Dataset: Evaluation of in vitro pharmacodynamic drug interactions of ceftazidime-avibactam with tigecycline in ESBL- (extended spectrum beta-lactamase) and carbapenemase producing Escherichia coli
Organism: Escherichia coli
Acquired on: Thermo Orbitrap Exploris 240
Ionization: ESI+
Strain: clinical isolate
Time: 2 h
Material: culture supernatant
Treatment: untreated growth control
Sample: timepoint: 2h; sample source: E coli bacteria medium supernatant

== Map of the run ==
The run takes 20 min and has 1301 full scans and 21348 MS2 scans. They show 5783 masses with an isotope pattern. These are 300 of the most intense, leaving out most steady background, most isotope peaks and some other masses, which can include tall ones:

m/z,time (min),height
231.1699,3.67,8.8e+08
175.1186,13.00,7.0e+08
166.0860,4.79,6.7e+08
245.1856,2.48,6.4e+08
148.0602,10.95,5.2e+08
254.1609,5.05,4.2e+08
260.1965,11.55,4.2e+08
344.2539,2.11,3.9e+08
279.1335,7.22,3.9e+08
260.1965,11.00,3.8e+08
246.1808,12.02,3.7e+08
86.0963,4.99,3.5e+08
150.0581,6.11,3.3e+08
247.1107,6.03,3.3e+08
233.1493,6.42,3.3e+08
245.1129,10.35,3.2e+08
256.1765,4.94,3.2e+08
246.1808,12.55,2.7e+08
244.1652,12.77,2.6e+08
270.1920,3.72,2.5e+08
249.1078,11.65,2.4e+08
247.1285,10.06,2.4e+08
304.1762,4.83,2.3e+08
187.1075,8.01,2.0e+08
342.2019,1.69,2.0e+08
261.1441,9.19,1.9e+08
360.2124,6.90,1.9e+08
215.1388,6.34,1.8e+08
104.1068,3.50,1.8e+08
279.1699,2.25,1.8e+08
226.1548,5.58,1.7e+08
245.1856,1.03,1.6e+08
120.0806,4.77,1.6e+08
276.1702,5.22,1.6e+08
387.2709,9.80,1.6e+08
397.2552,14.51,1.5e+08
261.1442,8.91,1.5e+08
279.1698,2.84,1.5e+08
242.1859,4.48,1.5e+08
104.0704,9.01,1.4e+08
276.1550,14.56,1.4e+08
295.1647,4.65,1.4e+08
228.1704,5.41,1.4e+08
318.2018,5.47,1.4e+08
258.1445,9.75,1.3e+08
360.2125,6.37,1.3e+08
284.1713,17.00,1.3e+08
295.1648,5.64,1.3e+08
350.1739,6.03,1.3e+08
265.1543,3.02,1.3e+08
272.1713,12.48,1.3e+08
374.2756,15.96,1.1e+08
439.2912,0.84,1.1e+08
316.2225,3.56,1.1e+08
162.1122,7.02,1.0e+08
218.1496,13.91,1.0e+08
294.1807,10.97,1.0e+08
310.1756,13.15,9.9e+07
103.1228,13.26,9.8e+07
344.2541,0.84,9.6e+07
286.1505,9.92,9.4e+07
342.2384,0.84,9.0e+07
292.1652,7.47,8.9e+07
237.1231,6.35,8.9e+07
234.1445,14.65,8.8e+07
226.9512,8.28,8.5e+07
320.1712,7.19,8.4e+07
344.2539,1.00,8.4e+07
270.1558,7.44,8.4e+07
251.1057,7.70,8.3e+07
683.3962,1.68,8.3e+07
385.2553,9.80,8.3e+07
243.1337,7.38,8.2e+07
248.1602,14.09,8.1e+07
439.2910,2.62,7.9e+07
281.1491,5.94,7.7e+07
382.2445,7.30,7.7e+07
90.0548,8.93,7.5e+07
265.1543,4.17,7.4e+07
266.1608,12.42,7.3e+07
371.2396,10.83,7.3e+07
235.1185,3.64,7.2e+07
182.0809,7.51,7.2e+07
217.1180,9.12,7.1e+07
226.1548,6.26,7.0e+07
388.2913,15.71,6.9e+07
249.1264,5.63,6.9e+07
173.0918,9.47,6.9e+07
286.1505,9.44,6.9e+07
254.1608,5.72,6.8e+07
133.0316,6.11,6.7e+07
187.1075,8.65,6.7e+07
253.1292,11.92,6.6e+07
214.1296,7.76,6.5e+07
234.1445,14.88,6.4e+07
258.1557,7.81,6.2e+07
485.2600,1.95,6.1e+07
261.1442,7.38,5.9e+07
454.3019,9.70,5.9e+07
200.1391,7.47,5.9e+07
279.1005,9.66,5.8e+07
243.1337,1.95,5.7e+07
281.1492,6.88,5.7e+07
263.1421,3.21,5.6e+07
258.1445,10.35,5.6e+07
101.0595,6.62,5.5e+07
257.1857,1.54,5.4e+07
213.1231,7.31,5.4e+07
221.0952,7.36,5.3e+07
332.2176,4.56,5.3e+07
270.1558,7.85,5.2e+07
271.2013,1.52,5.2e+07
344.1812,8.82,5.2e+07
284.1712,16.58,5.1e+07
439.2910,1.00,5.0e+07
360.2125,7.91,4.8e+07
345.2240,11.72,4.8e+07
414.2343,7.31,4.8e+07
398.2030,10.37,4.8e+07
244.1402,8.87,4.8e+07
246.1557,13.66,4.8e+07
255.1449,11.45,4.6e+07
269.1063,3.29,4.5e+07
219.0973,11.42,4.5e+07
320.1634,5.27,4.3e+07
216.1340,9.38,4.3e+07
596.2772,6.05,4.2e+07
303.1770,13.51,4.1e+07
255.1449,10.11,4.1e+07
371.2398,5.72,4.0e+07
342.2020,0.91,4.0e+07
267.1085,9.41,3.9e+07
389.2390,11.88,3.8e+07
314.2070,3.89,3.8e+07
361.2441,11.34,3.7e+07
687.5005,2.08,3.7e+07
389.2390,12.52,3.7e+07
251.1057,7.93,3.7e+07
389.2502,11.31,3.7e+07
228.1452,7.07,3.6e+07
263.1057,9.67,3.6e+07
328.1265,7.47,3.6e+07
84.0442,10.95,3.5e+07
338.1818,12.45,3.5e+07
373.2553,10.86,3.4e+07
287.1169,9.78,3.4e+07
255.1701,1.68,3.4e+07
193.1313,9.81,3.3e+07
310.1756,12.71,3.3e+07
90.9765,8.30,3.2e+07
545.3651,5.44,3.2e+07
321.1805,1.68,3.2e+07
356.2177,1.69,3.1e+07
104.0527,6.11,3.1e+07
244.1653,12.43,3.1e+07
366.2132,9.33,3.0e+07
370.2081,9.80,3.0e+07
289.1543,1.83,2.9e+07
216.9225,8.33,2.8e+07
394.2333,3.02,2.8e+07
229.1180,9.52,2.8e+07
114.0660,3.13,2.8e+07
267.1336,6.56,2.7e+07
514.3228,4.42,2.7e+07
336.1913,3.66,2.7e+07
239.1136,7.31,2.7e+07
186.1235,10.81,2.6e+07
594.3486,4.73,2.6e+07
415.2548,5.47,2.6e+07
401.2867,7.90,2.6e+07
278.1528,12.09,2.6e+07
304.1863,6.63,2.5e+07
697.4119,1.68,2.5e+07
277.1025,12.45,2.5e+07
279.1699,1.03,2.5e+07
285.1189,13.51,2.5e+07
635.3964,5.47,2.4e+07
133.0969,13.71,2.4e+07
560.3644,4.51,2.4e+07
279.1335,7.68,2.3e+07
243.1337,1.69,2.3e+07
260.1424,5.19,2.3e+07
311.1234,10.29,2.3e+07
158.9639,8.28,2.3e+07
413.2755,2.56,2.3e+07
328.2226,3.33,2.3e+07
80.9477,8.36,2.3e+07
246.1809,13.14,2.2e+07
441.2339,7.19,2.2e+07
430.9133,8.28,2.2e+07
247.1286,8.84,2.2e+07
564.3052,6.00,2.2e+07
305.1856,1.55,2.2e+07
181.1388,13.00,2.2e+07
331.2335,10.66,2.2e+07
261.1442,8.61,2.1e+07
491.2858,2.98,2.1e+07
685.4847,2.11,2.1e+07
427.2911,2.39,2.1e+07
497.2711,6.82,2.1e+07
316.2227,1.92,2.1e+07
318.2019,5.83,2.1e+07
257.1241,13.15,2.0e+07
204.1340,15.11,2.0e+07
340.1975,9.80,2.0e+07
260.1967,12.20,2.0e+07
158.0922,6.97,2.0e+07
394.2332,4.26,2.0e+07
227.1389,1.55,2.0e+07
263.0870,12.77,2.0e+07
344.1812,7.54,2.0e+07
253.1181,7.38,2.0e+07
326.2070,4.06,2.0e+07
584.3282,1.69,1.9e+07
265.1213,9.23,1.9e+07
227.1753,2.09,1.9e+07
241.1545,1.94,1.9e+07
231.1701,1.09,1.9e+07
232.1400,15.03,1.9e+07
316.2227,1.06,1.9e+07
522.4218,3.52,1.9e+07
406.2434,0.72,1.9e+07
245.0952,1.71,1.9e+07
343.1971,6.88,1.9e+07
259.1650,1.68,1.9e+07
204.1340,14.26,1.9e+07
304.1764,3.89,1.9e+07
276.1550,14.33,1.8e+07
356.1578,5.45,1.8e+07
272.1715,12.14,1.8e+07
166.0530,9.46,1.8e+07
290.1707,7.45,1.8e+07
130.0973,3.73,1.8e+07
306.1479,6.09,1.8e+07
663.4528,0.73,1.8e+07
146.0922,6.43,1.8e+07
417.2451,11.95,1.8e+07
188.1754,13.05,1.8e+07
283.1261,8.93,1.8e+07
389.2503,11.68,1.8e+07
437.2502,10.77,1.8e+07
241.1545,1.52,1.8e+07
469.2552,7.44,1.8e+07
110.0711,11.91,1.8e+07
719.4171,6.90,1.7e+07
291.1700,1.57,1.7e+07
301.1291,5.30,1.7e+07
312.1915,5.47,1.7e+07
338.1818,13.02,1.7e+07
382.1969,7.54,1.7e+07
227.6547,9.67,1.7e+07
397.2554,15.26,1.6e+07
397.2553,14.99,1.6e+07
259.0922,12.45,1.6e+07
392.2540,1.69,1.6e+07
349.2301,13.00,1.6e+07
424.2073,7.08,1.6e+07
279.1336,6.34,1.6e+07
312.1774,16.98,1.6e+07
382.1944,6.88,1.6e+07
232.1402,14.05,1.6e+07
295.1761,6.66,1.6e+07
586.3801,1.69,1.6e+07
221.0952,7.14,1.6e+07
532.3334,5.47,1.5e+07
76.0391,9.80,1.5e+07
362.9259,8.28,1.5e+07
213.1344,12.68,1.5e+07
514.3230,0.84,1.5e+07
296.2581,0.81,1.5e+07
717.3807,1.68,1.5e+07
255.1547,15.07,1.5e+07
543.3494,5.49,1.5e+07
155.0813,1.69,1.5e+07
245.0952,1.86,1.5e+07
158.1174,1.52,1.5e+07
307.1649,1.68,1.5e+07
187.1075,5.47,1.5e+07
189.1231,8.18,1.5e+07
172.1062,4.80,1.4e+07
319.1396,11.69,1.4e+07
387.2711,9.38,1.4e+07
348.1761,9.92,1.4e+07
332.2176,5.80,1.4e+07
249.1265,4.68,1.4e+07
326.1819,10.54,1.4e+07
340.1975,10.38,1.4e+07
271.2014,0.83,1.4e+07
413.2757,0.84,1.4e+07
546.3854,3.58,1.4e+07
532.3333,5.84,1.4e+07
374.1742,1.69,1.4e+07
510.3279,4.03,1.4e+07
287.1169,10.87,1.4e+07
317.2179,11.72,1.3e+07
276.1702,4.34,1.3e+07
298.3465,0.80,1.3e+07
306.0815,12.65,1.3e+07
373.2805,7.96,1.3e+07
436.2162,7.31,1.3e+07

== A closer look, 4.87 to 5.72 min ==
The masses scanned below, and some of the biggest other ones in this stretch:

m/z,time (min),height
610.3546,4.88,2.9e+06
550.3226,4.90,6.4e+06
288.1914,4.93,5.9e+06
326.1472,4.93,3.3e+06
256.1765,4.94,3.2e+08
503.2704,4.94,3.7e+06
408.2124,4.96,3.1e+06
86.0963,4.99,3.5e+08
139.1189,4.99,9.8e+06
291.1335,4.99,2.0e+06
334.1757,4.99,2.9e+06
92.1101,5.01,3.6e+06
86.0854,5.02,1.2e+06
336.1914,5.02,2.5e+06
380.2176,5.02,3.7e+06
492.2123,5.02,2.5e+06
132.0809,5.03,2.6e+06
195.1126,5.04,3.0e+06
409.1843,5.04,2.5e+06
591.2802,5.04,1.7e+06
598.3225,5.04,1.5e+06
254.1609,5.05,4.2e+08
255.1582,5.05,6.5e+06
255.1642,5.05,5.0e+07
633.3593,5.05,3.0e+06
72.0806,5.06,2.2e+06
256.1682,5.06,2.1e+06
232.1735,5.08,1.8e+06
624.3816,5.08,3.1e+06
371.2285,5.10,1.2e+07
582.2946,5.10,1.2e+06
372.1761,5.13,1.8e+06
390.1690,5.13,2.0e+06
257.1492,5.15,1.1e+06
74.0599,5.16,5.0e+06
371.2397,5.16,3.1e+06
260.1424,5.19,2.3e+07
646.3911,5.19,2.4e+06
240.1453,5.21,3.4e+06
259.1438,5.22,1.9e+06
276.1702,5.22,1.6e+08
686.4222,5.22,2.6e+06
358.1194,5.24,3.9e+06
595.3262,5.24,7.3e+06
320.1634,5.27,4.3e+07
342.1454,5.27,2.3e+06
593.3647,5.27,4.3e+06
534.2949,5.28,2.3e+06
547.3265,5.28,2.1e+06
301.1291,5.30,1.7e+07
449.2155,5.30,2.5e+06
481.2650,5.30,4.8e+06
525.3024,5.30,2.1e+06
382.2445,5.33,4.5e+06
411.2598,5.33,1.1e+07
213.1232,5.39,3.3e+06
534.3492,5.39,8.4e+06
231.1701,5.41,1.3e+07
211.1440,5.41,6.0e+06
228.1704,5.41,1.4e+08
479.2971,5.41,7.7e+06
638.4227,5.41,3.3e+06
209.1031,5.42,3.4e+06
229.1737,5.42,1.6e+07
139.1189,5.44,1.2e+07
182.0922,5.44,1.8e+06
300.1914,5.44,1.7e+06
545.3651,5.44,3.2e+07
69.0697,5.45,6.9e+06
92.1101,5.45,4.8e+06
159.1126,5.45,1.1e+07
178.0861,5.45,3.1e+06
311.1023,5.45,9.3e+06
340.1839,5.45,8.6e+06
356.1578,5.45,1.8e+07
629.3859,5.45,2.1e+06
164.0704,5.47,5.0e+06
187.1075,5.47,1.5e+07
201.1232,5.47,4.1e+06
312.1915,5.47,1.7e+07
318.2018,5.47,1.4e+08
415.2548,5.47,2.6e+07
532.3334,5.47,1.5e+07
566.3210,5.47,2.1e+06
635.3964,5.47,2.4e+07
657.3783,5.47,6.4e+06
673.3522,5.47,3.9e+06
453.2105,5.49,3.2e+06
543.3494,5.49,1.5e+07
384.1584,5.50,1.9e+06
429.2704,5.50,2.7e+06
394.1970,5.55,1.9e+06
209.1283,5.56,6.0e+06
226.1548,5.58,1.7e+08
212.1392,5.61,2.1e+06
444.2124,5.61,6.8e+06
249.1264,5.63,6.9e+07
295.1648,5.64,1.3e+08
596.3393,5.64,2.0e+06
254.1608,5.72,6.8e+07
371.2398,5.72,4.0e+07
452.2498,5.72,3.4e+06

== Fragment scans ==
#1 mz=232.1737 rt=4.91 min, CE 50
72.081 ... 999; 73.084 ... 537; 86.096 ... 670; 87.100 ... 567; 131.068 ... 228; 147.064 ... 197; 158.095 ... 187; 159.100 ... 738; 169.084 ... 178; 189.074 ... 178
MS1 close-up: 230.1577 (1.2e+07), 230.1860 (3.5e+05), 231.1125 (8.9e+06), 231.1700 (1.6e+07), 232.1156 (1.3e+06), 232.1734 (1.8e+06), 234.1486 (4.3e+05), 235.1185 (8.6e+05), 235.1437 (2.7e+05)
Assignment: Composition C11H23N2O3+; not identified further. The selected precursor is its M+1 isotope peak.

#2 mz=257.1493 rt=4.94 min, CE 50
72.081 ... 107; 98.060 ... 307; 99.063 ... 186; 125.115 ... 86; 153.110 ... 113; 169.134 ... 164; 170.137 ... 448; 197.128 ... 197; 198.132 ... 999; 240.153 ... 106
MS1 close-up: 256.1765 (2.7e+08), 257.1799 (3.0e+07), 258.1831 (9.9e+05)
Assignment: Composition C12H21N2O4+; not identified further. A better scan would help confirm this. Some main peaks are unassigned, so the spectrum may be mixed. The spectrum may be mixed.

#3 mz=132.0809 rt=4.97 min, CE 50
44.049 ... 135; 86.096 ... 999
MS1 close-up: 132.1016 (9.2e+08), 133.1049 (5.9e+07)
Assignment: Best ion formula, uncertain: C9H10N+. Some main peaks are unassigned, so the spectrum may be mixed. The spectrum may be mixed.

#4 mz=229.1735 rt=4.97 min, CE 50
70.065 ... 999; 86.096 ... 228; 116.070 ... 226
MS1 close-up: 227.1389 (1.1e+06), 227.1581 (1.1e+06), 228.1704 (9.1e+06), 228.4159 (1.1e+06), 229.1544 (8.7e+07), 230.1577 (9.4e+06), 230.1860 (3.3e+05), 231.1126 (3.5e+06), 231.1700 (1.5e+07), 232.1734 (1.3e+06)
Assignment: Composition C11H22N3O2+; not identified further. The selected precursor is its M+1 isotope peak. The spectrum may be mixed.

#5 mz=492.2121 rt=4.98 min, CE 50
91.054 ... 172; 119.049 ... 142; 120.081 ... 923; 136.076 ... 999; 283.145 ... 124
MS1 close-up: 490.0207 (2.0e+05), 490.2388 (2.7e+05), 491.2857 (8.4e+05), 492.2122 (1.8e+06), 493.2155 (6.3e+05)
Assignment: Ion C27H30N3O6+, likely [M+H]+ of C27H29N3O6; structure open.
Assigned peaks: 91.054 C7H7+; 119.049 C8H7O+; 120.081 C8H10N+; 136.076 C8H10NO+
Structure candidates for C27H29N3O6 [M+H]+, most likely first: Tyr-Phe-Tyr, NC(Cc1ccc(O)cc1)C(=O)NC(Cc1ccccc1)C(=O)NC(Cc1ccc(O)cc1)C(=O)O, p=0.26; Phe-Tyr-Tyr, NC(Cc1ccccc1)C(=O)NC(Cc1ccc(O)cc1)C(=O)NC(Cc1ccc(O)cc1)C(=O)O, p=0.19; something else, p=0.55

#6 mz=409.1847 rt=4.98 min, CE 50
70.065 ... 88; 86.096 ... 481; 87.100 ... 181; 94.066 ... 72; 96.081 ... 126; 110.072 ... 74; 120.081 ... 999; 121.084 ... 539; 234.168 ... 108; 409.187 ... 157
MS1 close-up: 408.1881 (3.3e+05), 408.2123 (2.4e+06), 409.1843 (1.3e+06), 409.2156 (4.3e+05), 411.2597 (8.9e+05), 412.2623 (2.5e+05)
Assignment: Ion C17H30KN4O5+, likely [M+K]+ of C17H30N4O5; structure open. Another ion of the same compound would help confirm this.
Assigned peaks: 70.065 C4H8N+; 86.096 C5H12N+; 94.066 C6H8N+; 96.081 C6H10N+; 110.072 C5H8N3+; 120.081 C8H10N+; 409.187 C17H30KN4O5+ (precursor)

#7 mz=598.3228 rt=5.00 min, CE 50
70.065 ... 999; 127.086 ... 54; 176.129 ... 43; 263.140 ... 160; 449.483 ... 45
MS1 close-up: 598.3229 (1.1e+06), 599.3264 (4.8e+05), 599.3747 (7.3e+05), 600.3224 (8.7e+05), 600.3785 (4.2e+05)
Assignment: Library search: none. Formula: undetermined. Fragments with one fitting formula: 127.086 C6H11N2O+, 70.065 C4H8N+. Possible markers: 70.065 (proline immonium).

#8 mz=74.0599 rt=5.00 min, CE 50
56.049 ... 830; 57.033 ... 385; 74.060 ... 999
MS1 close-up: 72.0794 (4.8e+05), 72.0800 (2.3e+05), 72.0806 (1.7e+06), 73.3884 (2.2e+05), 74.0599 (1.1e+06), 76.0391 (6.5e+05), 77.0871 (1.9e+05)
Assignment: Ion C3H8NO+, likely [M+H]+ of C3H7NO; structure open.
Assigned peaks: 56.049 C3H6N+ (loss of H2O); 57.033 C3H5O+ (loss of NH3); 74.060 C3H8NO+ (precursor)
Structure candidates for C3H7NO [M+H]+, most likely first: Propanamide, CCC(N)=O, p=0.35; 2-aminoprop-2-en-1-ol, C=C(N)CO, p=0.11; Aminoacetone, CC(=O)CN, p=0.09; N-Methylacetamide, CNC(C)=O, p=0.08; something else, p=0.37

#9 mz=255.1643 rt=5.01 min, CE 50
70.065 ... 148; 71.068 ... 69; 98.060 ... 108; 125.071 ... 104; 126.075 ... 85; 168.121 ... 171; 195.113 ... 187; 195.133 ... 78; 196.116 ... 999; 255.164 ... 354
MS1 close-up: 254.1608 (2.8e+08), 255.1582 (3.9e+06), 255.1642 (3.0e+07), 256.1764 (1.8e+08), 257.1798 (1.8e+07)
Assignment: Composition C11H20N5O2+; not identified further. The selected precursor is its M+1 isotope peak.

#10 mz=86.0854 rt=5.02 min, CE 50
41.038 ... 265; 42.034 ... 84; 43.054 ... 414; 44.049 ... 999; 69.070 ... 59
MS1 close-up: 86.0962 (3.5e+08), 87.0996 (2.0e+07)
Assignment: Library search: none. Formula: undetermined. Fragments with one fitting formula: 44.049 C2H6N+, 43.054 C3H7+, 42.034 C2H4N+, 41.038 C3H5+. The spectrum may be mixed.

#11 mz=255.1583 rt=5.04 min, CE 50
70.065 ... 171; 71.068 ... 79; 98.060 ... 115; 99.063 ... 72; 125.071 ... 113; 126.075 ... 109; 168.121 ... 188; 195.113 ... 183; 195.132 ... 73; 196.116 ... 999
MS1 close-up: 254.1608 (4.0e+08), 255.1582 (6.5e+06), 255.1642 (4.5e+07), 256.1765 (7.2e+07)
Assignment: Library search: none. Formula: undetermined. Fragments with one fitting formula: 70.065 C4H8N+. Possible markers: 70.065 (proline immonium). The spectrum may be mixed.

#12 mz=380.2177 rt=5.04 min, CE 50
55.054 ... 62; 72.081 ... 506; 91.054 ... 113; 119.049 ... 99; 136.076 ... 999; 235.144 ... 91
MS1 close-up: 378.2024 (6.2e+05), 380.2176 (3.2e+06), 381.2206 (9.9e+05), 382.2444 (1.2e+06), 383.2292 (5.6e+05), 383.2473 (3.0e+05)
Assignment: Ion C19H30N3O5+, likely [M+H]+ of C19H29N3O5; structure open.
Assigned peaks: 55.054 C4H7+; 72.081 C4H10N+; 91.054 C7H7+; 119.049 C8H7O+; 136.076 C8H10NO+; 235.144 C13H19N2O2+
Structure candidates for C19H29N3O5 [M+H]+, most likely first: Val-tyr-val, CC(C)C(N)C(=O)NC(Cc1ccc(O)cc1)C(=O)NC(C(=O)O)C(C)C, p=0.23; Tyr-Val-Val, CC(C)C(NC(=O)C(NC(=O)C(N)Cc1ccc(O)cc1)C(C)C)C(=O)O, p=0.07; something else, p=0.70

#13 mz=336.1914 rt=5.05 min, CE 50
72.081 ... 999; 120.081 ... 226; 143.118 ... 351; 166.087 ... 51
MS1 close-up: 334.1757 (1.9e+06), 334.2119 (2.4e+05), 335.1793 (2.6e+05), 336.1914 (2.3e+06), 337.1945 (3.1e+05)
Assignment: Ion C17H26N3O4+, likely [M+H]+ of C17H25N3O4; structure open.
Assigned peaks: 72.081 C4H10N+; 120.081 C8H10N+; 143.118 C7H15N2O+
Structure candidates for C17H25N3O4 [M+H]+, most likely first: Ala-Val-Phe, CC(N)C(=O)NC(C(=O)NC(Cc1ccccc1)C(=O)O)C(C)C, p=0.24; Val-Ala-Phe, CC(NC(=O)C(N)C(C)C)C(=O)NC(Cc1ccccc1)C(=O)O, p=0.22; something else, p=0.54

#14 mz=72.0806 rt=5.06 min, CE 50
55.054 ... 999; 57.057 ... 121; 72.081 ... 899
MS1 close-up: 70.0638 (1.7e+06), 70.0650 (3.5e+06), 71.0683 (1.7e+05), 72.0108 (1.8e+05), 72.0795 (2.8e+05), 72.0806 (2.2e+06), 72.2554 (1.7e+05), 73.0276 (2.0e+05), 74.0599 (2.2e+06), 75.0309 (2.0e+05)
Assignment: Composition C4H10N+; not identified further. May be an in-source fragment.
Assigned peaks: 55.054 C4H7+ (loss of NH3); 72.081 C4H10N+ (precursor)

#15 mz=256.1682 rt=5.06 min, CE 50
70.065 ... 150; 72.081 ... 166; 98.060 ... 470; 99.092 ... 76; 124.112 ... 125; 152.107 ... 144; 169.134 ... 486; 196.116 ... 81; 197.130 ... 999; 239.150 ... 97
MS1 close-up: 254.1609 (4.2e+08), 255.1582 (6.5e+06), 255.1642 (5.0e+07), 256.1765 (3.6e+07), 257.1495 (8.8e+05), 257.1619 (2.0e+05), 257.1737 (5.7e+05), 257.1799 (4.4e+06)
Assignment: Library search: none. Formula: undetermined. Fragments with one fitting formula: 152.107 C9H14NO+, 124.112 C8H14N+, 98.060 C5H8NO+, 72.081 C4H10N+, 70.065 C4H8N+. Possible markers: 70.065 (proline immonium). The spectrum may be mixed.

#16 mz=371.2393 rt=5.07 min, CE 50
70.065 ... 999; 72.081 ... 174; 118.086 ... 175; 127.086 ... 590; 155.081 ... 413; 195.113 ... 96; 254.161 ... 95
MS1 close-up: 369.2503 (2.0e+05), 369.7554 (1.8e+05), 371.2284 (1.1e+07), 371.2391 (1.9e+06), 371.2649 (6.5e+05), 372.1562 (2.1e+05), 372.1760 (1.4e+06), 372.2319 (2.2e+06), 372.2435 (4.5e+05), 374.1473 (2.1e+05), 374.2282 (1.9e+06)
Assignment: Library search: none. Ranked ion formulas (unconfirmed): C16H31N6O4+, score 0.36. Fragments with one fitting formula: 155.081 C7H11N2O2+, 127.086 C6H11N2O+, 118.086 C5H12NO2+, 72.081 C4H10N+, 70.065 C4H8N+. Possible markers: 70.065 (proline immonium). The spectrum may be mixed.

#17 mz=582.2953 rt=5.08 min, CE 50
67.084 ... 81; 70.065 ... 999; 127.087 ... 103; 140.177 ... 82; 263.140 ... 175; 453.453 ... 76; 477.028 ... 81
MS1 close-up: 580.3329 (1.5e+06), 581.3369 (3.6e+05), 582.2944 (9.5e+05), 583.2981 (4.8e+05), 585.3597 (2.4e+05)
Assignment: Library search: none. Formula: undetermined. Fragments with one fitting formula: 127.087 C6H11N2O+, 70.065 C4H8N+. Possible markers: 70.065 (proline immonium).

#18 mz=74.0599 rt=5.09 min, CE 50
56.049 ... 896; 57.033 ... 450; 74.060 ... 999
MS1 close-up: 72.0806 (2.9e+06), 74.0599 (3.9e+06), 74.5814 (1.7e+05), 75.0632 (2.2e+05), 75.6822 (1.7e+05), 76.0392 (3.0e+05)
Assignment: Ion C3H8NO+, likely [M+H]+ of C3H7NO; structure open.
Assigned peaks: 56.049 C3H6N+ (loss of H2O); 57.033 C3H5O+ (loss of NH3); 74.060 C3H8NO+ (precursor)
Structure candidates for C3H7NO [M+H]+, most likely first: Aminoacetone, CC(=O)CN, p=0.32; something else, p=0.68

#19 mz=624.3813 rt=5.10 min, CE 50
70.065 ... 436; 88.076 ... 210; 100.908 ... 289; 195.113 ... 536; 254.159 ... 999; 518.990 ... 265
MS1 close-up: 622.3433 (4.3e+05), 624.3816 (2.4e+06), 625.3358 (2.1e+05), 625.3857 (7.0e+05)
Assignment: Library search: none. Formula: undetermined. Fragments with one fitting formula: 88.076 C4H10NO+, 70.065 C4H8N+. Possible markers: 70.065 (proline immonium).

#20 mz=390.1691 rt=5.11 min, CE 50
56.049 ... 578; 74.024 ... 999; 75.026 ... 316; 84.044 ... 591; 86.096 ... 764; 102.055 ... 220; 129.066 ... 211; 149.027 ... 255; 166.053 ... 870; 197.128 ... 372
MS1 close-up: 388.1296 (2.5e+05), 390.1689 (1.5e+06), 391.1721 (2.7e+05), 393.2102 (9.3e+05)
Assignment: Ion C16H28N3O6S+, likely [M+H]+ of C16H27N3O6S; structure open. Likely class: Polypeptides.
Assigned peaks: 56.049 C3H6N+; 74.024 C2H4NO2+; 84.044 C4H6NO+; 86.096 C5H12N+; 102.055 C4H8NO2+; 129.066 C5H9N2O2+; 149.027 C5H9O3S+; 166.053 C5H12NO3S+; 197.128 C10H17N2O2+
Structure candidates for C16H27N3O6S [M+H]+, most likely first: CCC(C)C(NC(=O)C1CCC(=O)N1)C(=O)NC(CCS(C)=O)C(=O)O (in silico), p=0.11; CC(C)CC(NC(=O)C1CCC(=O)N1)C(=O)NC(CCS(C)=O)C(=O)O (in silico), p=0.03; something else, p=0.86

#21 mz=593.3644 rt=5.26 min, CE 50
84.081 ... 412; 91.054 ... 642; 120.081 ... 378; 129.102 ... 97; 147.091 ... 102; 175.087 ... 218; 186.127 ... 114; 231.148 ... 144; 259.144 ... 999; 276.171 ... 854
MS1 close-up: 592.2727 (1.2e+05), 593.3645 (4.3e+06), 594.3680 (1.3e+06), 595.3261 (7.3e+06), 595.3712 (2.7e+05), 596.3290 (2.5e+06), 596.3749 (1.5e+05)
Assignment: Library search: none. Ranked ion formulas (unconfirmed): C29H49N6O7+, score 0.20. Fragments with one fitting formula: 147.091 C9H11N2+, 129.102 C6H13N2O+, 120.081 C8H10N+, 91.054 C7H7+, 84.081 C5H10N+. Possible markers: 120.081 (phenylalanine immonium), 91.054 (benzyl or tropylium), 84.081 (lysine or pipecolate immonium).

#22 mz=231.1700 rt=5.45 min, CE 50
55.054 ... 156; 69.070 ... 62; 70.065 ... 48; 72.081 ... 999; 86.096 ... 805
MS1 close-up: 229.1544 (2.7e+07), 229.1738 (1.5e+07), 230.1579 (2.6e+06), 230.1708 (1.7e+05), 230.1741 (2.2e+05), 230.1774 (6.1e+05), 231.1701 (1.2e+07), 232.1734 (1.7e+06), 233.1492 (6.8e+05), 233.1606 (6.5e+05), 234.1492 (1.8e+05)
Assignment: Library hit: ValylIsoleucine; C11H22N2O3; [M+H]+; CCC(C)C(NC(=O)C(N)C(C)C)C(=O)O. Regioisomers cannot be ruled out by MS2.
Assigned peaks: 55.054 C4H7+; 70.065 C4H8N+; 72.081 C4H10N+; 86.096 C5H12N+

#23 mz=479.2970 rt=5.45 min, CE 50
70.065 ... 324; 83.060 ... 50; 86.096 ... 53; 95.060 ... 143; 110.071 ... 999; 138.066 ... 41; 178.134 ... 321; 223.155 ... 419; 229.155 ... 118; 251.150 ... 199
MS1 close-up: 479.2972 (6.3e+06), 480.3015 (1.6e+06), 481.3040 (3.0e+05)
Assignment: Composition C23H39N6O5+; not identified further.
Assigned peaks: 70.065 C4H8N+; 83.060 C4H7N2+; 86.096 C5H12N+; 95.060 C5H7N2+; 110.071 C5H8N3+; 138.066 C6H8N3O+; 178.134 C10H16N3+; 223.155 C11H19N4O+; 229.155 C11H21N2O3+; 251.150 C12H19N4O2+

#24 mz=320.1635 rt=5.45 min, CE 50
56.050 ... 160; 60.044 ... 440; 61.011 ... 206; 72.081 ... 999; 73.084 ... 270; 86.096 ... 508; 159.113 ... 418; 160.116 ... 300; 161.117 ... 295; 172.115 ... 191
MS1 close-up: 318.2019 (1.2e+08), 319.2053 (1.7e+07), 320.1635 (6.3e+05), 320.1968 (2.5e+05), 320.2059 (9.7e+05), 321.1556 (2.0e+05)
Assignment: Ion C13H26N3O4S+, likely [M+H]+ of C13H25N3O4S; structure open.
Assigned peaks: 56.050 C3H6N+; 60.044 C2H6NO+; 61.011 C2H5S+; 72.081 C4H10N+; 86.096 C5H12N+; 159.113 C7H15N2O2+; 160.116 C8H18NS+; 161.117 C8H17O3+; 172.115 C9H18NS+

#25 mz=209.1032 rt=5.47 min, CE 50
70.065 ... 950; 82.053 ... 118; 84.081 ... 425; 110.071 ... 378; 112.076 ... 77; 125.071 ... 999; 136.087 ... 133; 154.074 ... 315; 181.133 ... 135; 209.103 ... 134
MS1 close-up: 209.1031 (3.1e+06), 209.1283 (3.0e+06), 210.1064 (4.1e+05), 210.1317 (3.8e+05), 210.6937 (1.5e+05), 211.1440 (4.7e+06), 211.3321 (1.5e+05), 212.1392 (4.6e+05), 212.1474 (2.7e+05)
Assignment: Composition C9H13N4O2+; not identified further. Likely class: Carboxylic acids and derivatives.
Assigned peaks: 70.065 C4H8N+; 84.081 C5H10N+; 110.071 C5H8N3+ (loss of C4H5NO2); 125.071 C6H9N2O+ (loss of C3H4N2O); 136.087 C7H10N3+ (loss of C2H3NO2); 154.074 C7H10N2O2+•; 209.103 C9H13N4O2+ (precursor)

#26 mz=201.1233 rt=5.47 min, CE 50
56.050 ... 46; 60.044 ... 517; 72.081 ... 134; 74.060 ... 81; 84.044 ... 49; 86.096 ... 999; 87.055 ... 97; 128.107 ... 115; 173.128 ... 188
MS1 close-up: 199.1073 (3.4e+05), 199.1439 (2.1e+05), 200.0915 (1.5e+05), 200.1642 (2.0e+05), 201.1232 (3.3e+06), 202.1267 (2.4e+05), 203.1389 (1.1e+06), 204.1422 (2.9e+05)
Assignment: Composition C9H17N2O3+; not identified further.
Assigned peaks: 56.050 C3H6N+; 60.044 C2H6NO+; 72.081 C4H10N+; 74.060 C3H8NO+; 84.044 C4H6NO+; 86.096 C5H12N+; 87.055 C3H7N2O+; 128.107 C7H14NO+ (loss of C2H3NO2); 173.128 C8H17N2O2+ (loss of CO)
Structure candidates for C9H16N2O3 [M+H]+, most likely first: Cyclo-(Ile-Ser), CCC(C)C1NC(=O)C(CO)NC1=O, p=0.06; CC(C)CC1N=C(O)C(CO)N=C1O, p=0.04; something else, p=0.90

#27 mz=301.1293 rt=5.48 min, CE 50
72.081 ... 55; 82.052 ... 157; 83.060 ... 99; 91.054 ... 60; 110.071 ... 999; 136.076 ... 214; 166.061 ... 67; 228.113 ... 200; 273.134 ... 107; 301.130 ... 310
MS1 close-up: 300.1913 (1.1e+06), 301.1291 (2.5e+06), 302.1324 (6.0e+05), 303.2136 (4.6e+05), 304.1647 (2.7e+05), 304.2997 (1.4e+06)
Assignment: Ion C15H17N4O3+, likely [M+H]+ of C15H16N4O3; structure open. Likely class: Carboxylic acids and derivatives.
Assigned peaks: 72.081 C4H10N+; 83.060 C4H7N2+; 91.054 C7H7+; 110.071 C5H8N3+; 136.076 C8H10NO+; 166.061 C7H8N3O2+; 228.113 C13H14N3O+ (loss of C2H3NO2); 273.134 C14H17N4O2+ (loss of CO); 301.130 C15H17N4O3+ (precursor)
Structure candidates, most likely first: O=C1NC(Cc2cnc[nH]2)C(=O)NC1Cc1ccc(O)cc1 as [M+H]+ (in silico), p=0.19; YH dipeptide, NC(Cc1ccc(O)cc1)C(=O)NC(Cc1cnc[nH]1)C(=O)O as [M+H-H2O]+, p=0.05; something else, p=0.76

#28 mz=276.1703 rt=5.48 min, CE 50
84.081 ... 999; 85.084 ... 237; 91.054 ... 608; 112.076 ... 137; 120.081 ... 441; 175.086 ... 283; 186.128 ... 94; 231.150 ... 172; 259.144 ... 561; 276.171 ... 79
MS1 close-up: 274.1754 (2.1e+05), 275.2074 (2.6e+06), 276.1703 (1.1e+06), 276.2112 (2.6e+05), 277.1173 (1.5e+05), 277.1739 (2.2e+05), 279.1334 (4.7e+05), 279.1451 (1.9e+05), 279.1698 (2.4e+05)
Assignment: Ion C15H22N3O2+, likely [M+H]+ of C15H21N3O2; structure open.
Assigned peaks: 84.081 C5H10N+; 91.054 C7H7+; 112.076 C6H10NO+; 120.081 C8H10N+; 175.086 C10H11N2O+; 186.128 C13H16N+ (loss of C2H6N2O2); 231.150 C14H19N2O+ (loss of CH3NO); 259.144 C15H19N2O2+ (loss of NH3); 276.171 C15H22N3O2+ (precursor)
Structure candidates for C15H21N3O2 [M+H]+, most likely first: 3-(4-aminobutyl)-6-benzylpiperazine-2,5-dione, NCCCCC1NC(=O)C(Cc2ccccc2)NC1=O, p=0.17; CC(C)(N)CC1NC(=O)C(Cc2ccccc2)NC1=O (in silico), p=0.05; something else, p=0.78

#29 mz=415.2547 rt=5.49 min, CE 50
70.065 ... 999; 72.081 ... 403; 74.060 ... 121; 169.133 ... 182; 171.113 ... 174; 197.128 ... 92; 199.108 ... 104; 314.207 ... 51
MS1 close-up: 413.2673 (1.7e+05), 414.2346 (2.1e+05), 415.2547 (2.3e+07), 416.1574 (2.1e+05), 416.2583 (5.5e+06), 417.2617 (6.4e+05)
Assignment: Ion C19H35N4O6+, likely [M+H]+ of C19H34N4O6; structure open.
Assigned peaks: 70.065 C4H8N+; 72.081 C4H10N+; 74.060 C3H8NO+; 169.133 C9H17N2O+; 171.113 C8H15N2O2+; 197.128 C10H17N2O2+; 199.108 C9H15N2O3+; 314.207 C15H28N3O4+
Structure candidates for C19H34N4O6 [M+H]+, most likely first: CC(C)C(NC(=O)C(NC(=O)C1CCCN1C(=O)C(N)C(C)O)C(C)C)C(=O)O (in silico), p=0.21; something else, p=0.79

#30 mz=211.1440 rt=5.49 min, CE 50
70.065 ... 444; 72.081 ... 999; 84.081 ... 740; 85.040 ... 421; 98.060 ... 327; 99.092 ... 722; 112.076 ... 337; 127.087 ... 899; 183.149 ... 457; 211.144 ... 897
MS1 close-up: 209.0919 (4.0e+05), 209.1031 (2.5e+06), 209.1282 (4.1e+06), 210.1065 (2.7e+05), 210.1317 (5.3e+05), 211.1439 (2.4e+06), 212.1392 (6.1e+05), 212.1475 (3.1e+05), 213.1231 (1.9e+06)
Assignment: Composition C11H19N2O2+; not identified further.
Assigned peaks: 70.065 C4H8N+; 72.081 C4H10N+; 84.081 C5H10N+; 85.040 C3H5N2O+; 98.060 C5H8NO+; 99.092 C5H11N2+; 112.076 C6H10NO+ (loss of C5H9NO); 127.087 C6H11N2O+ (loss of C5H8O); 183.149 C10H19N2O+ (loss of CO); 211.144 C11H19N2O2+ (precursor)

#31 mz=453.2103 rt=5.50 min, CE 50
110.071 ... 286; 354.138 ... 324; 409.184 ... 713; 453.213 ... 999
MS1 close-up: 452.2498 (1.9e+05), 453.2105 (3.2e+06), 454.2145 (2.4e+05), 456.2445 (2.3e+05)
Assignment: Elutes with scan 29, and together they fit one molecule, C19H34N4O6, as [M+H]+ there and [M+K]+ here. The ion is then C19H34KN4O6+.
Assigned peaks: 110.071 C5H8N3+; 409.184 C17H30KN4O5+ (loss of C2H4O); 453.213 C19H34KN4O6+ (precursor)

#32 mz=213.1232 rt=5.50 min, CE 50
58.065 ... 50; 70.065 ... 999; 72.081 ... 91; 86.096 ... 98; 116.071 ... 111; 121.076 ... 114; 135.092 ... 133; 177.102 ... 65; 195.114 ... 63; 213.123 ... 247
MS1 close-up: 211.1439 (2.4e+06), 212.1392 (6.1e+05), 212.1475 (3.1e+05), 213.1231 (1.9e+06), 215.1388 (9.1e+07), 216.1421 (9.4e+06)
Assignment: Composition C10H17N2O3+; not identified further. Likely class: Carboxylic acids and derivatives. May be an in-source fragment.
Assigned peaks: 58.065 C3H8N+; 70.065 C4H8N+; 72.081 C4H10N+; 86.096 C5H12N+; 116.071 C5H10NO2+ (loss of C5H7NO); 121.076 C7H9N2+ (loss of C3H8O3); 135.092 C8H11N2+ (loss of C2H6O3); 177.102 C10H13N2O+ (loss of 2 H2O); 213.123 C10H17N2O3+ (precursor)

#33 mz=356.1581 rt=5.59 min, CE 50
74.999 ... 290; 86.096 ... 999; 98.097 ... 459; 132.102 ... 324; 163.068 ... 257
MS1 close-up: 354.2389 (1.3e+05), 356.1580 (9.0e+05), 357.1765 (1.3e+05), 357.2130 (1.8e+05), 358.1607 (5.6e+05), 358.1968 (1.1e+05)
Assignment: Ion C14H27KN3O5+, likely [M+K]+ of C14H27N3O5; structure open. Another ion of the same compound would help confirm this.
Assigned peaks: 86.096 C5H12N+; 98.097 C6H12N+; 132.102 C6H14NO2+

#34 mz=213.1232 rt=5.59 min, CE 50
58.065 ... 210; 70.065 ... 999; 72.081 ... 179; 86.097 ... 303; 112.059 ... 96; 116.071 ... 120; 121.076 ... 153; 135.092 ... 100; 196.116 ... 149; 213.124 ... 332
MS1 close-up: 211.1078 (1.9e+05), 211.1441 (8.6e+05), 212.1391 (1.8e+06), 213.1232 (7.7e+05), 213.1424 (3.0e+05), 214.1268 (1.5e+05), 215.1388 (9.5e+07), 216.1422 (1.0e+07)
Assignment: Composition C10H17N2O3+; not identified further. Likely class: Carboxylic acids and derivatives. May be an in-source fragment.
Assigned peaks: 58.065 C3H8N+; 70.065 C4H8N+; 72.081 C4H10N+; 86.097 C5H12N+; 116.071 C5H10NO2+ (loss of C5H7NO); 121.076 C7H9N2+ (loss of C3H8O3); 135.092 C8H11N2+ (loss of C2H6O3); 213.124 C10H17N2O3+ (precursor)

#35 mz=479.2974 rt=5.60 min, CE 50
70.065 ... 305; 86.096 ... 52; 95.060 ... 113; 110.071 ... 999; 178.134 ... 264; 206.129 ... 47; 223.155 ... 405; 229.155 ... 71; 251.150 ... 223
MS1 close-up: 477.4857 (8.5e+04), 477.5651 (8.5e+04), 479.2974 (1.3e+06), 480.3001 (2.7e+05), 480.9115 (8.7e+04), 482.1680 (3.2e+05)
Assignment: Composition C23H39N6O5+; not identified further. Likely class: Polypeptides.
Assigned peaks: 70.065 C4H8N+; 86.096 C5H12N+; 95.060 C5H7N2+; 110.071 C5H8N3+; 178.134 C10H16N3+; 206.129 C11H16N3O+; 223.155 C11H19N4O+; 229.155 C11H21N2O3+; 251.150 C12H19N4O2+

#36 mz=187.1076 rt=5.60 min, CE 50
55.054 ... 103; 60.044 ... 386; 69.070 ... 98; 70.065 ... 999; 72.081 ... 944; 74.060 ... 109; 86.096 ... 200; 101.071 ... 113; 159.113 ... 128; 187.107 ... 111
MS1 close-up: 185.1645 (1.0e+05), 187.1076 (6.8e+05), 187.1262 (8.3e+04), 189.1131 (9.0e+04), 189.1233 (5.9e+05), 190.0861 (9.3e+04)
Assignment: Composition C8H15N2O3+; not identified further.
Assigned peaks: 55.054 C4H7+; 60.044 C2H6NO+; 69.070 C5H9+; 70.065 C4H8N+; 72.081 C4H10N+; 74.060 C3H8NO+; 86.096 C5H12N+; 101.071 C4H9N2O+ (loss of C4H6O2); 159.113 C7H15N2O2+ (loss of CO); 187.107 C8H15N2O3+ (precursor)

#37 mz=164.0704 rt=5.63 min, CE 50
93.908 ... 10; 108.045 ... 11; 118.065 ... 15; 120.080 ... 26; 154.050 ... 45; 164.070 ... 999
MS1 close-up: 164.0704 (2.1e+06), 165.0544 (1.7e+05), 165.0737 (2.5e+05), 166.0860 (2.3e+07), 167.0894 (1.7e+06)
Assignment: Composition C9H10NO2+; not identified further.

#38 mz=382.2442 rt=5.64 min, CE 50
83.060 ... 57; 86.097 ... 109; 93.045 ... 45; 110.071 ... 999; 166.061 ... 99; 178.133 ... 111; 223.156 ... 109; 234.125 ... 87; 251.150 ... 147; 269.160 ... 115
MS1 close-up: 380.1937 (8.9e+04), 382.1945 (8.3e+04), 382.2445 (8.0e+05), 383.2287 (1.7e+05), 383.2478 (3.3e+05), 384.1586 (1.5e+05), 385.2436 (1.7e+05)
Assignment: Ion C18H32N5O4+, likely [M+H]+ of C18H31N5O4; structure open.
Assigned peaks: 83.060 C4H7N2+; 86.097 C5H12N+; 93.045 C5H5N2+; 110.071 C5H8N3+; 166.061 C7H8N3O2+; 178.133 C10H16N3+; 223.156 C13H21NO2+•; 251.150 C12H19N4O2+; 269.160 C12H21N4O3+
Structure candidates for C18H31N5O4 [M+H]+, most likely first: CC(C)CC(N)C(=O)NC(Cc1cnc[nH]1)C(=O)NC(CC(C)C)C(=O)O, p=0.15; CCC(C)C(NC(=O)C(Cc1cnc[nH]1)NC(=O)C(N)CC(C)C)C(=O)O, p=0.09; CCC(C)C(N)C(=O)NC(Cc1cnc[nH]1)C(=O)NC(CC(C)C)C(=O)O, p=0.05; CCC(C)C(N)C(=O)NC(Cc1cnc[nH]1)C(=O)NC(C(=O)O)C(C)CC, p=0.04; something else, p=0.67

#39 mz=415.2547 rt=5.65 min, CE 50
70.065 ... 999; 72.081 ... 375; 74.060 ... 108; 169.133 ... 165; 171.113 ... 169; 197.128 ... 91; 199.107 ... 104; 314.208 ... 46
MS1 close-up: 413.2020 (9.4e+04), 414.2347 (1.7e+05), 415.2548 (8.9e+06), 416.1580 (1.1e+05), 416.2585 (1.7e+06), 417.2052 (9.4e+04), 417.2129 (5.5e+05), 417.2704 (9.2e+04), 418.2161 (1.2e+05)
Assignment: Ion C19H35N4O6+, likely [M+H]+ of C19H34N4O6; structure open.
Assigned peaks: 70.065 C4H8N+; 72.081 C4H10N+; 74.060 C3H8NO+; 169.133 C9H17N2O+; 171.113 C8H15N2O2+; 197.128 C10H17N2O2+; 199.107 C9H15N2O3+; 314.208 C15H28N3O4+
Structure candidates for C19H34N4O6 [M+H]+, most likely first: CC(C)C(NC(=O)C(NC(=O)C1CCCN1C(=O)C(N)C(C)O)C(C)C)C(=O)O (in silico), p=0.21; something else, p=0.79

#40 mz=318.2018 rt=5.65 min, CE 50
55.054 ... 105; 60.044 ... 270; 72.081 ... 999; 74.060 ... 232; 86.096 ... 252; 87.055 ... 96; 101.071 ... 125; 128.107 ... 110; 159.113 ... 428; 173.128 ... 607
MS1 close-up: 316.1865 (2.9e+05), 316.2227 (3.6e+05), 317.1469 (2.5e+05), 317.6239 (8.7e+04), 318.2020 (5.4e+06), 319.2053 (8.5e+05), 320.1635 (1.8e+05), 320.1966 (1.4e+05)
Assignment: Elutes with scan 33, and the two masses fit one molecule, C14H27N3O5, as [M+K]+ there and [M+H]+ here. That would make the ion C14H28N3O5+.
Assigned peaks: 55.054 C4H7+; 60.044 C2H6NO+; 72.081 C4H10N+; 74.060 C3H8NO+; 86.096 C5H12N+; 87.055 C3H7N2O+; 101.071 C4H9N2O+; 128.107 C7H14NO+; 159.113 C7H15N2O2+; 173.128 C8H17N2O2+
Structure candidates for C14H27N3O5 [M+H]+, most likely first: Ser-Val-Leu, CC(C)CC(NC(=O)C(NC(=O)C(N)CO)C(C)C)C(=O)O, p=0.12; Ser-Leu-Val, CC(C)CC(NC(=O)C(N)CO)C(=O)NC(C(=O)O)C(C)C, p=0.06; Ser-Val-Ile, CCC(C)C(NC(=O)C(NC(=O)C(N)CO)C(C)C)C(=O)O, p=0.04; something else, p=0.78

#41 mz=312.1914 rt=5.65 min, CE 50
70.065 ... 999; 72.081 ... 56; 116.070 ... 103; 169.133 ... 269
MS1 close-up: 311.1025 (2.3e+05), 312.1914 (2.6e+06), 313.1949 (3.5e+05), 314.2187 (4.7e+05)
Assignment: [M+H]+ of C15H25N3O4; a weak lead is Pro-Val-Pro, CC(C)C(NC(=O)C1CCCN1)C(=O)N1CCCC1C(=O)O or something close to it.
Assigned peaks: 70.065 C4H8N+; 72.081 C4H10N+; 116.070 C5H10NO2+; 169.133 C9H17N2O+

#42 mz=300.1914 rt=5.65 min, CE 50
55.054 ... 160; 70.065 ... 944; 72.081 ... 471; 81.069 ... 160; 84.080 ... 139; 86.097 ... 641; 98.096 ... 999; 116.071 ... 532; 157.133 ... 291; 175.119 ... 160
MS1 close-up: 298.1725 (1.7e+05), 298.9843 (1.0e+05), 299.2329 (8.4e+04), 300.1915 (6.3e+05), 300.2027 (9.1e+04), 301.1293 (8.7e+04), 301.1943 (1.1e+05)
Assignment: Ion C14H26N3O4+, likely [M+H]+ of C14H25N3O4; structure open.
Assigned peaks: 55.054 C4H7+; 70.065 C4H8N+; 72.081 C4H10N+; 81.069 C6H9+; 84.080 C5H10N+; 86.097 C5H12N+; 98.096 C6H12N+; 116.071 C5H10NO2+; 157.133 C8H17N2O+
Structure candidates for C14H25N3O4 [M+H]+, most likely first: Leu-Ala-Pro, CC(C)CC(N)C(=O)NC(C)C(=O)N1CCCC1C(=O)O, p=0.08; Ala-Leu-Pro, CC(C)CC(NC(=O)C(C)N)C(=O)N1CCCC1C(=O)O, p=0.04; Ala-Ile-Pro, CCC(C)C(NC(=O)C(C)N)C(=O)N1CCCC1C(=O)O, p=0.03; something else, p=0.85

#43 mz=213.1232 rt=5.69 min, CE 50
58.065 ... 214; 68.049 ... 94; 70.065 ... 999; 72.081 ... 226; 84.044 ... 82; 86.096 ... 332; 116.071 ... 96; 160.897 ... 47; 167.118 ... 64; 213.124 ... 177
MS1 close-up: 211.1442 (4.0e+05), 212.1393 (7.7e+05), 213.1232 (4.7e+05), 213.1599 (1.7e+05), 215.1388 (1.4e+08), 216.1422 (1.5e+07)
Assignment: Ion C10H17N2O3+, likely [M+H]+ of C10H16N2O3; structure open.
Assigned peaks: 58.065 C3H8N+; 68.049 C4H6N+; 70.065 C4H8N+; 72.081 C4H10N+; 84.044 C4H6NO+; 86.096 C5H12N+; 116.071 C5H10NO2+ (loss of C5H7NO); 167.118 C9H15N2O+ (loss of CH2O2); 213.124 C10H17N2O3+ (precursor)
Structure candidates for C10H16N2O3 [M+H]+, most likely first: Pro-Pro, O=C(O)C1CCCN1C(=O)C1CCCN1, p=0.54; something else, p=0.46

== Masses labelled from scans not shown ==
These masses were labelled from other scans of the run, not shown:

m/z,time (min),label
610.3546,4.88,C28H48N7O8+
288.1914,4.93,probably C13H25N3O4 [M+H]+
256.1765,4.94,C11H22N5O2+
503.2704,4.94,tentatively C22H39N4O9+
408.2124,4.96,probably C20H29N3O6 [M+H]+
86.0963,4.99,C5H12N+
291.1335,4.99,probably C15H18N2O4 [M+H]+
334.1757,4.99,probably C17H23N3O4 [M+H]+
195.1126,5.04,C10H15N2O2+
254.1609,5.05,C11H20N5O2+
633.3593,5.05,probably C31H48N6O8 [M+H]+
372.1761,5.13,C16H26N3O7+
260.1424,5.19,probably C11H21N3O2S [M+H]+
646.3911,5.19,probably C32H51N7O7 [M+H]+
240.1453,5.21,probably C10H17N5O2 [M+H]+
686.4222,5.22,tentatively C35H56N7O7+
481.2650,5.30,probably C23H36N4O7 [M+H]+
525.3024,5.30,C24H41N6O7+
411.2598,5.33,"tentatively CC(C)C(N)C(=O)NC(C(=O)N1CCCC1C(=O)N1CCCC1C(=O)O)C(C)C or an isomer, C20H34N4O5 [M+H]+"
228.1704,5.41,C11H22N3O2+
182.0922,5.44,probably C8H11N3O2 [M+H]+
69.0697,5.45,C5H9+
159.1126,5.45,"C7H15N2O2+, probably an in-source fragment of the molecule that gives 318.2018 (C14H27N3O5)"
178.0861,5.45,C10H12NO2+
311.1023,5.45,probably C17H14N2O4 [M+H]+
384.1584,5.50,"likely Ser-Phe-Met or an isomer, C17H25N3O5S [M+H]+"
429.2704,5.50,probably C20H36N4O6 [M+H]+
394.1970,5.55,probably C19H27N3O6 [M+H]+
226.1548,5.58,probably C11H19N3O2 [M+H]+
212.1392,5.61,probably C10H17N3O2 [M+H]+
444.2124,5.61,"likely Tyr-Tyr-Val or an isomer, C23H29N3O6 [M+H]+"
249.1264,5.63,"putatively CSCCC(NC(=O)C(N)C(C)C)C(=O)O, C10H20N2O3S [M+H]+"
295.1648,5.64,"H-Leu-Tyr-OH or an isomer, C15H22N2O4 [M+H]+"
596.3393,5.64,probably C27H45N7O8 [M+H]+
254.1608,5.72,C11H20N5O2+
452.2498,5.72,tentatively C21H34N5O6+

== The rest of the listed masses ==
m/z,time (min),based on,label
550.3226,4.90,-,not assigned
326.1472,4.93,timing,probably [M+K]+ of the molecule that gives 288.1914 (C13H25N3O4)
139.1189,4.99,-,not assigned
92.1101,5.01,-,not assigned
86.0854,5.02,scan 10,not assigned
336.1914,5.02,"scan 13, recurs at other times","probably C17H25N3O4 [M+H]+ (perhaps background, or a peak's tail)"
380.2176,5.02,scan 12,probably C19H29N3O5 [M+H]+
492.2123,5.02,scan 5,probably C27H29N3O6 [M+H]+
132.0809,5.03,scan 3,tentatively C9H10N+ (the spectrum may be mixed)
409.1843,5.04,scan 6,probably C17H30N4O5 [M+K]+
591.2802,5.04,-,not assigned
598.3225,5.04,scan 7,not assigned
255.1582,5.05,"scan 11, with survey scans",probably an isotope peak of 254.1609
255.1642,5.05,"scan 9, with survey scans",probably an isotope peak of 254.1609
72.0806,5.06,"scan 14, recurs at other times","C4H10N+ (perhaps background, or a peak's tail)"
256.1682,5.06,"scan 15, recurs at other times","not assigned (perhaps background, or a peak's tail)"
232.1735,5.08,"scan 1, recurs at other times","perhaps an isotope peak of C11H23N2O3+ (perhaps background, or a peak's tail)"
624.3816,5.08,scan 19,not assigned
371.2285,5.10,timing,probably [M+H]+ of the molecule that gives 409.1843 (C17H30N4O5)
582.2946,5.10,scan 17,not assigned
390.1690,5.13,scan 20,probably C16H27N3O6S [M+H]+
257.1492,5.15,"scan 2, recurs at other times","probably C12H21N2O4+ (the spectrum may be mixed) (perhaps background, or a peak's tail)"
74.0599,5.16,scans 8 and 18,probably C3H7NO [M+H]+
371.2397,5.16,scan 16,not assigned
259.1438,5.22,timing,probably [M+H-NH3]+ of the molecule that gives 276.1702 (C15H21N3O2)
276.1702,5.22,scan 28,probably C15H21N3O2 [M+H]+
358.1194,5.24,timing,probably [M+K]+ of the molecule that gives 320.1634 (C13H25N3O4S)
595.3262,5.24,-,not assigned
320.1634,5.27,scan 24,probably C13H25N3O4S [M+H]+
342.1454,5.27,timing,probably [M+Na]+ of the molecule that gives 320.1634 (C13H25N3O4S)
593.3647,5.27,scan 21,not assigned
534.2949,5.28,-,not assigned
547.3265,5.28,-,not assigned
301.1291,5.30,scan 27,probably C15H16N4O3 [M+H]+
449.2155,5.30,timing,probably [M+K]+ of the molecule that gives 411.2598 (C20H34N4O5)
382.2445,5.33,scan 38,probably C18H31N5O4 [M+H]+
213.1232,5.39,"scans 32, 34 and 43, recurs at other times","probably C10H16N2O3 [M+H]+ (perhaps background, or a peak's tail)"
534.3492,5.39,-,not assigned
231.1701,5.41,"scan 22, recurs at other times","putatively ValylIsoleucine or an isomer, C11H22N2O3 [M+H]+ (perhaps background, or a peak's tail)"
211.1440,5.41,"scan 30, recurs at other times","C11H19N2O2+ (perhaps background, or a peak's tail)"
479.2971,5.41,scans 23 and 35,C23H39N6O5+
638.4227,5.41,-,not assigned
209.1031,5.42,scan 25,C9H13N4O2+
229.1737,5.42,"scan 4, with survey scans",probably an isotope peak of 228.1704
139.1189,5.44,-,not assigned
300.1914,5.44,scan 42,probably C14H25N3O4 [M+H]+
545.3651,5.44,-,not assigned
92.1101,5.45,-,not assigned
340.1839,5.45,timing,probably [M+Na]+ of the molecule that gives 318.2018 (C14H27N3O5)
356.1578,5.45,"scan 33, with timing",probably [M+K]+ of the molecule that gives 318.2018 (C14H27N3O5)
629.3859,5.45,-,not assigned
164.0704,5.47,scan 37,probably C9H10NO2+
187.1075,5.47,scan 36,C8H15N2O3+
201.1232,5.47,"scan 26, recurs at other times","C9H17N2O3+ (perhaps background, or a peak's tail)"
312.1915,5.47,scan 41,"tentatively Pro-Val-Pro or an isomer, C15H25N3O4 [M+H]+"
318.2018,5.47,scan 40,probably C14H27N3O5 [M+H]+
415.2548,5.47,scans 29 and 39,probably C19H34N4O6 [M+H]+
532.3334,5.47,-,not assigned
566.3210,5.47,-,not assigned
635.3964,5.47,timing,probably [2M+H]+ of the molecule that gives 318.2018 (C14H27N3O5)
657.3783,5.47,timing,probably [2M+Na]+ of the molecule that gives 318.2018 (C14H27N3O5)
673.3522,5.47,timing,probably [2M+K]+ of the molecule that gives 318.2018 (C14H27N3O5)
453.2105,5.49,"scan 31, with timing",probably [M+K]+ of the molecule that gives 415.2548 (C19H34N4O6)
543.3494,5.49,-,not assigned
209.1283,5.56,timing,probably [M+H-NH3]+ of the molecule that gives 226.1548 (C11H19N3O2)
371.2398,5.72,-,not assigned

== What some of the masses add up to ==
- At 4.93 min, 2 masses probably come from one molecule, C13H25N3O4: 288.1914 [M+H]+ and 326.1472 [M+K]+.
- At 5.04 min, 2 masses probably come from one molecule, C17H30N4O5: 409.1843 [M+K]+ and 371.2285 [M+H]+.
- At 5.22 min, 2 masses probably come from one molecule, C15H21N3O2: 276.1702 [M+H]+ and 259.1438 [M+H-NH3]+.
- At 5.27 min, 3 masses probably come from one molecule, C13H25N3O4S: 320.1634 [M+H]+, 342.1454 [M+Na]+ and 358.1194 [M+K]+.
- At 5.33 min, 2 masses probably come from one molecule, tentatively CC(C)C(N)C(=O)NC(C(=O)N1CCCC1C(=O)N1CCCC1C(=O)O)C(C)C or an isomer (C20H34N4O5): 411.2598 [M+H]+ and 449.2155 [M+K]+.
- At 5.47 min, 7 masses probably come from one molecule, C14H27N3O5: 318.2018 [M+H]+, 340.1839 [M+Na]+, 356.1578 [M+K]+, 635.3964 [2M+H]+, 657.3783 [2M+Na]+, 673.3522 [2M+K]+ and 159.1126 fragment.
- At 5.47 min, 2 masses probably come from one molecule, C19H34N4O6: 415.2548 [M+H]+ and 453.2105 [M+K]+.
- At 5.58 min, 2 masses probably come from one molecule, C11H19N3O2: 226.1548 [M+H]+ and 209.1283 [M+H-NH3]+.